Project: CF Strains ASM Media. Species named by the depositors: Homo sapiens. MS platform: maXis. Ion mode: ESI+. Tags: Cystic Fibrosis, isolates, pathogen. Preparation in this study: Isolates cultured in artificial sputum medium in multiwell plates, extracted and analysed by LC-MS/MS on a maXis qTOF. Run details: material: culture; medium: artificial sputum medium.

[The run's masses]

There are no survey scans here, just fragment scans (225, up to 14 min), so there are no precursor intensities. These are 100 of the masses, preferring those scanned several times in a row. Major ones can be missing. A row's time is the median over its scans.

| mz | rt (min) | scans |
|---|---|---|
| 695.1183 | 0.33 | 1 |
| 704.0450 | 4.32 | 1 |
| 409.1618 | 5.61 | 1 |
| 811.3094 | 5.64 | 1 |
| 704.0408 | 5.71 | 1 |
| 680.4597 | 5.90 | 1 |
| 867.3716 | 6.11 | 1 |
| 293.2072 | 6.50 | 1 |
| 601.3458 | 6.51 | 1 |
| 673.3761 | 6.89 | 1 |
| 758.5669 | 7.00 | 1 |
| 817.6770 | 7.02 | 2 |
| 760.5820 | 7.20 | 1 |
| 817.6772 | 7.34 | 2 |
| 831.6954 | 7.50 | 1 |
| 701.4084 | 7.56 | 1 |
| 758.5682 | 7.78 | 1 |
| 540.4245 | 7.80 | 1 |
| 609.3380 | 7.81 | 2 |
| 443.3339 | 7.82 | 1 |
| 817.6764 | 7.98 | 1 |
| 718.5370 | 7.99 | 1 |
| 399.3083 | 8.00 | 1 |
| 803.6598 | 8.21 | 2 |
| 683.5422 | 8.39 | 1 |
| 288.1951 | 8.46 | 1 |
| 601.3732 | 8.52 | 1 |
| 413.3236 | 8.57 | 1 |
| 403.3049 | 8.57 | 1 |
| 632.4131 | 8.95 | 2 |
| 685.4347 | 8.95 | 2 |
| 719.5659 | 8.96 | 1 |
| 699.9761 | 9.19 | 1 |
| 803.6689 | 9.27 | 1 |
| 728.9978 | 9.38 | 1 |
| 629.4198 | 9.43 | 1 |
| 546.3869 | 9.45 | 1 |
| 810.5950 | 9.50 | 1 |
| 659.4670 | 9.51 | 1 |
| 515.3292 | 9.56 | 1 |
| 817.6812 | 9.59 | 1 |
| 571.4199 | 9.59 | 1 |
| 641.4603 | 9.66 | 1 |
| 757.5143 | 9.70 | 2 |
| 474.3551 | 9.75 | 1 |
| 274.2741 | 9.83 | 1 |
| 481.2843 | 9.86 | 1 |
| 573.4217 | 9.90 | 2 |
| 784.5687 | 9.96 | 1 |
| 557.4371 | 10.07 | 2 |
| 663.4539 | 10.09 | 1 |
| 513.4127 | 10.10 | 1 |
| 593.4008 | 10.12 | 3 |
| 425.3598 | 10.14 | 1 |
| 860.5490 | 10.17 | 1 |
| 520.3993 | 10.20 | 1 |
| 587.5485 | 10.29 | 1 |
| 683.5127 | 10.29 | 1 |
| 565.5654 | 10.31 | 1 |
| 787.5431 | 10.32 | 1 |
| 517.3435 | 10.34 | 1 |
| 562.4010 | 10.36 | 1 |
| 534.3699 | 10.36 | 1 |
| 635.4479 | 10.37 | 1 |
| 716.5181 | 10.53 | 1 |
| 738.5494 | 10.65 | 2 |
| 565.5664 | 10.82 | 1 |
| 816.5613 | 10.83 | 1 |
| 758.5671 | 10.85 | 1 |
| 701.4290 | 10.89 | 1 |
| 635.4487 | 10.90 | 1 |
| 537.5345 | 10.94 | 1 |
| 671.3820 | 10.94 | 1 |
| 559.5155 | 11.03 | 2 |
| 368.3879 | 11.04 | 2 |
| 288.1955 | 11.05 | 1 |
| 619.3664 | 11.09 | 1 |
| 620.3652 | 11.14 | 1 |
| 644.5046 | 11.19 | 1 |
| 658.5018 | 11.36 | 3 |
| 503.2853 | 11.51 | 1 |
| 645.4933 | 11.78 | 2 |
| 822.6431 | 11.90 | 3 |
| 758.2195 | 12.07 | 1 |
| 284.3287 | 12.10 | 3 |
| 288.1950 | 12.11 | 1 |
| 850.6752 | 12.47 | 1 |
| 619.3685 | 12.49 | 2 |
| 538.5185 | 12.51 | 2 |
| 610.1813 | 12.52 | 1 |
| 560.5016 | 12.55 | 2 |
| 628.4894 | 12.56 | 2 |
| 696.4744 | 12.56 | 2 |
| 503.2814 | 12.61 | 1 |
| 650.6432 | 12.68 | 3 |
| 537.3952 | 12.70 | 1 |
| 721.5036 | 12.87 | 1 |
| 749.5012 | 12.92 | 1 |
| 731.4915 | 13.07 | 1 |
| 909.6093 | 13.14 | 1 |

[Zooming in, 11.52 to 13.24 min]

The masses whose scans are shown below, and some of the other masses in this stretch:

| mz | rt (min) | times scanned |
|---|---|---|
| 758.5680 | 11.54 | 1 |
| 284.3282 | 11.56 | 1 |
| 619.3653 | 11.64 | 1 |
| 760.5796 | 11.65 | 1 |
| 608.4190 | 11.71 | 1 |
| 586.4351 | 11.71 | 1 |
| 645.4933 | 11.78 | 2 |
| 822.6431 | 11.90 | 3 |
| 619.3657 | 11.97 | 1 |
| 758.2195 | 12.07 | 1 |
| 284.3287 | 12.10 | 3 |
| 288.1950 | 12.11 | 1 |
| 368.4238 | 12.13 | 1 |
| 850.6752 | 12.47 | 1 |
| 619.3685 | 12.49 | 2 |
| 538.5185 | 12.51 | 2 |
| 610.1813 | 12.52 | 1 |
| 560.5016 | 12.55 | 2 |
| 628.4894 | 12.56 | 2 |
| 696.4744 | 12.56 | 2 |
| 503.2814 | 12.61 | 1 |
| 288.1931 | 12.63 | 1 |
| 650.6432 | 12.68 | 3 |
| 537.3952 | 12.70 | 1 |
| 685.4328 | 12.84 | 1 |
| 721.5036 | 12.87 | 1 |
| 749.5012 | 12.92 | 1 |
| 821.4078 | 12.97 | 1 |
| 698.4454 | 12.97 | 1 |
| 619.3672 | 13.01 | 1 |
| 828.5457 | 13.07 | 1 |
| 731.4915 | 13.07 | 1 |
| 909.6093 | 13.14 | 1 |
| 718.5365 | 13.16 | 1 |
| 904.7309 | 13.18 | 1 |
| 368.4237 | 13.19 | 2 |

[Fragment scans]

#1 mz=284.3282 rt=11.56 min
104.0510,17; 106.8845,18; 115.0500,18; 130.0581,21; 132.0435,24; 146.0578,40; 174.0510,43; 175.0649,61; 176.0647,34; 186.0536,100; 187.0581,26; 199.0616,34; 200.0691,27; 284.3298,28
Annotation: No confident match or formula.

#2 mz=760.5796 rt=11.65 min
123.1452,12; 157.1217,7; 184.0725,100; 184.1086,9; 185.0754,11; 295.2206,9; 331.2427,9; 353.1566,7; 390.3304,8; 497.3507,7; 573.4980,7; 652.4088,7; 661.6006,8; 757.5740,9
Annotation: [M+H]+ of PC 34:1, C42H82NO8P. This scan alone may not settle the call. Estimated probability 0.91.
Annotated peaks:
  m/z 157.1217 C9H17O2+
  m/z 184.0725 C5H15NO4P+
  m/z 184.1086 C6H19NO3P+
  m/z 331.2427 C25H31+
  m/z 573.4980 C34H70O4P+

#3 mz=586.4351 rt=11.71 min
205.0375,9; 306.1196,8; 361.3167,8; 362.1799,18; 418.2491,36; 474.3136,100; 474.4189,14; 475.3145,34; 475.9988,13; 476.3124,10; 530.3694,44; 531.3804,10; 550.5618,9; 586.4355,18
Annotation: Ion formula probably C38H56N3O2+. This scan alone may not settle the call. Estimated probability 0.88.
Annotated peaks:
  m/z 418.2491 C26H32N3O2+
  m/z 474.3136 C30H40N3O2+
  m/z 586.4355 precursor

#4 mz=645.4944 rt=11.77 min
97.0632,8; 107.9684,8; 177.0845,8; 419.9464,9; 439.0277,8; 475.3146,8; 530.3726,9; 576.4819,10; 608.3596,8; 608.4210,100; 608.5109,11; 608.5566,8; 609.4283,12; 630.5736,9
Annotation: Ion formula probably C35H70N2O6P+. This scan alone may not settle the call. Some main peaks are unassigned, so the spectrum may be mixed.

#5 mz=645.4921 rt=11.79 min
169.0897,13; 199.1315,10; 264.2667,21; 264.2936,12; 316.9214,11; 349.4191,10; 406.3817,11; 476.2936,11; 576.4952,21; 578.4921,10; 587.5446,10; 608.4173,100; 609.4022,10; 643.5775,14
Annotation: Ion formula probably C35H70N2O6P+. This scan alone may not settle the call. Some main peaks are unassigned, so the spectrum may be mixed.

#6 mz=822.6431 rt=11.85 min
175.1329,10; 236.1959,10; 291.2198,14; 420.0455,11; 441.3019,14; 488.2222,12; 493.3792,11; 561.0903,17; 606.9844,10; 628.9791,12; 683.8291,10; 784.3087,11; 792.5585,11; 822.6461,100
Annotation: Ion formula probably C46H89NNaO9+. Another ion of the same compound would help confirm this.

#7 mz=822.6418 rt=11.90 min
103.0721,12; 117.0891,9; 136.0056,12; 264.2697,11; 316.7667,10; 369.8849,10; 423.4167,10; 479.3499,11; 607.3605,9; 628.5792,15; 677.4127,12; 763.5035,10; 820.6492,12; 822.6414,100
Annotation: Ion formula probably C46H89NNaO9+. Another ion of the same compound would help confirm this.

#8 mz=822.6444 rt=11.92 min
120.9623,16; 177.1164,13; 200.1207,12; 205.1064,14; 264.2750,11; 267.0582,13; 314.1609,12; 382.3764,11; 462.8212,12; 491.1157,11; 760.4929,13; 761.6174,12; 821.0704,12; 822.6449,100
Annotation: Ion formula probably C46H89NNaO9+. Another ion of the same compound would help confirm this.

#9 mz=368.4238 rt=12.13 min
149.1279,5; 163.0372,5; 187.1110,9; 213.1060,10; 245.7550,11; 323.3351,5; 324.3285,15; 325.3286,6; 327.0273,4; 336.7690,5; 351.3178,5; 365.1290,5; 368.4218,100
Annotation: Ion formula probably C25H54N+. This scan alone may not settle the call.

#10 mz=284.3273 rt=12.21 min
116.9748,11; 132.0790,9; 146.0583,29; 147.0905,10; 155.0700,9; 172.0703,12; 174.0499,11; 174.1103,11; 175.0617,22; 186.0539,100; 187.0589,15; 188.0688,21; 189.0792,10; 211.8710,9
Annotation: No annotation.

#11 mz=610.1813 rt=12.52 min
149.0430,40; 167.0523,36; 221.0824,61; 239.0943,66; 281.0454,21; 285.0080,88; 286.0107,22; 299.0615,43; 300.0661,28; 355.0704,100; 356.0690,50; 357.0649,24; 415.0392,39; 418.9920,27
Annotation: Likely siloxane background ion. Estimated probability 0.95.

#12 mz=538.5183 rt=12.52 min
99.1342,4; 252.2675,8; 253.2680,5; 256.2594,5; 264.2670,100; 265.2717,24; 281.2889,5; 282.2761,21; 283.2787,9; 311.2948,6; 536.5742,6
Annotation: Level 3: Cer 18:1;O2/16:0 | C34H67NO3 | [M+H]+. Double-bond positions are not determined.
Annotated peaks:
  m/z 252.2675 C17H34N+
  m/z 264.2670 C18H34N+
  m/z 311.2948 C20H39O2+

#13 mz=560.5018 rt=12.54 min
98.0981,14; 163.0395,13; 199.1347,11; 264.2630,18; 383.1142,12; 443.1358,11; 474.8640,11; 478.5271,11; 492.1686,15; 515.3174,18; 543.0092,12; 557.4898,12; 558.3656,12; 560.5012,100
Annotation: Comes out with scan 12, and together they fit one molecule, C34H67NO3, as [M+H]+ there and [M+Na]+ here. The ion is then C34H67NNaO3+.

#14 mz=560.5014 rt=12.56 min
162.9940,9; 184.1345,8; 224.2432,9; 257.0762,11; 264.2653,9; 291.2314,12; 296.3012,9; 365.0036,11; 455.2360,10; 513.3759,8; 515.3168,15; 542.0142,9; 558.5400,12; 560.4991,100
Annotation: Appears at about the same time as scan 12, and together they fit one molecule, C34H67NO3, as [M+H]+ there and [M+Na]+ here. That would make the ion C34H67NNaO3+.

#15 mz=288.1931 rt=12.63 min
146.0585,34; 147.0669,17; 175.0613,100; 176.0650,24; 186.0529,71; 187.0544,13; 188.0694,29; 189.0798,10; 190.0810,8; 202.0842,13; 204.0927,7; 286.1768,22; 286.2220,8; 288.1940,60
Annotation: Unassigned.

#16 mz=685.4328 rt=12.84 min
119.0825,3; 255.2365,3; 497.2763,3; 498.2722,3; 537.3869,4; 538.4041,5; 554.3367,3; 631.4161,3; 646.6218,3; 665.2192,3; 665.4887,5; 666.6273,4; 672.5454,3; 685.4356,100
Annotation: Ion formula probably C42H63NaO4P+. Another ion of the same compound would help confirm this.

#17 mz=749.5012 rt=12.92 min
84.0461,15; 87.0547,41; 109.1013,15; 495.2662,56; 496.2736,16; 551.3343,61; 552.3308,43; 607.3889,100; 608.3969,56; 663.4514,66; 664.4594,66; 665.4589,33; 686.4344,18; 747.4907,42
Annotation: Small ions: 109.1013 C8H13+, 87.0547 C3H7N2O+.

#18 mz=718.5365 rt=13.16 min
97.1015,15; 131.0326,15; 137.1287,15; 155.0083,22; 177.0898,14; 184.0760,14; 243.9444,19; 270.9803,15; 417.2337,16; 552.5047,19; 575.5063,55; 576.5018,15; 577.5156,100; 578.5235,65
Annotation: Ion formula C39H77NO8P+; adduct and structure open.

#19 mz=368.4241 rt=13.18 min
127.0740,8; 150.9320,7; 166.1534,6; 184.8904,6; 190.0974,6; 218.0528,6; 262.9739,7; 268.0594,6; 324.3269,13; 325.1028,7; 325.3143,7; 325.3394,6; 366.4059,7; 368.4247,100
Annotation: Ion formula probably C25H54N+. This scan alone may not settle the call.

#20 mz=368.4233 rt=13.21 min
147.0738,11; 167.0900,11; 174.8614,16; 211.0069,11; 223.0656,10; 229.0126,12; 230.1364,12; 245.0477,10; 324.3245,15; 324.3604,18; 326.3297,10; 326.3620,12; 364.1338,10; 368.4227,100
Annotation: Ion formula probably C25H54N+. This scan alone may not settle the call.

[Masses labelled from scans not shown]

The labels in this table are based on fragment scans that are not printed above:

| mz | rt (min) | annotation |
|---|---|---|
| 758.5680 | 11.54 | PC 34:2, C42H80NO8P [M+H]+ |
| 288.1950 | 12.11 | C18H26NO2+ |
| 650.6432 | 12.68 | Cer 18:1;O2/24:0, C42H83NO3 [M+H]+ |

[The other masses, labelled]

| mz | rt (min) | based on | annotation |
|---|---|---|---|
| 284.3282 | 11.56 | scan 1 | unknown |
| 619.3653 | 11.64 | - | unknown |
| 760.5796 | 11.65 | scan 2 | likely PC 34:1, C42H82NO8P [M+H]+ |
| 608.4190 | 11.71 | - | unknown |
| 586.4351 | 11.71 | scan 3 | tentatively C38H56N3O2+ |
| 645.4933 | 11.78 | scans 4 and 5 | tentatively C35H70N2O6P+ (the spectrum may be mixed) |
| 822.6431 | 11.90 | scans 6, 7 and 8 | tentatively C46H89NNaO9+ |
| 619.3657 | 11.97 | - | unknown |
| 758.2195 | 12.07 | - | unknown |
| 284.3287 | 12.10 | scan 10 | unknown |
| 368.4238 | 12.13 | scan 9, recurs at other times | tentatively C25H54N+ (perhaps background, or a peak's tail) |
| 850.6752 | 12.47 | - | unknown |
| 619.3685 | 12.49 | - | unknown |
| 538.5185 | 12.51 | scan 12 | Cer 18:1;O2/16:0, C34H67NO3 [M+H]+ |
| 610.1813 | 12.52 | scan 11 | probably a siloxane background ion |
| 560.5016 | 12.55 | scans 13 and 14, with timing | probably [M+Na]+ of the molecule that gives 538.5185 (Cer 18:1;O2/16:0) |
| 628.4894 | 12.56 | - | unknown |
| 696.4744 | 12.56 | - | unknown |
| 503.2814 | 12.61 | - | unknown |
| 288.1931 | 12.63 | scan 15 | unknown |
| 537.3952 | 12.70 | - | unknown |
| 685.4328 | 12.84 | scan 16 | tentatively C42H63NaO4P+ |
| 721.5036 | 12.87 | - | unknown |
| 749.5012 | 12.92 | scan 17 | unknown |
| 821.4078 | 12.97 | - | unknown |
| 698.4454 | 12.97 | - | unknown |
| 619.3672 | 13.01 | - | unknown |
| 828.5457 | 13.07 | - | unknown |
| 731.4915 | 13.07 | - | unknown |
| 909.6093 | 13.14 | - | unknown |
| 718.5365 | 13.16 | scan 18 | probably C39H77NO8P+ |
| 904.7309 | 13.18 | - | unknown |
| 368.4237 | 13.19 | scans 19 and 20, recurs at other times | tentatively C25H54N+ (perhaps background, or a peak's tail) |

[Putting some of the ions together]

- At 12.51 min, 2 masses probably come from one molecule, Cer 18:1;O2/16:0 (C34H67NO3): 538.5185 [M+H]+ and 560.5016 [M+Na]+.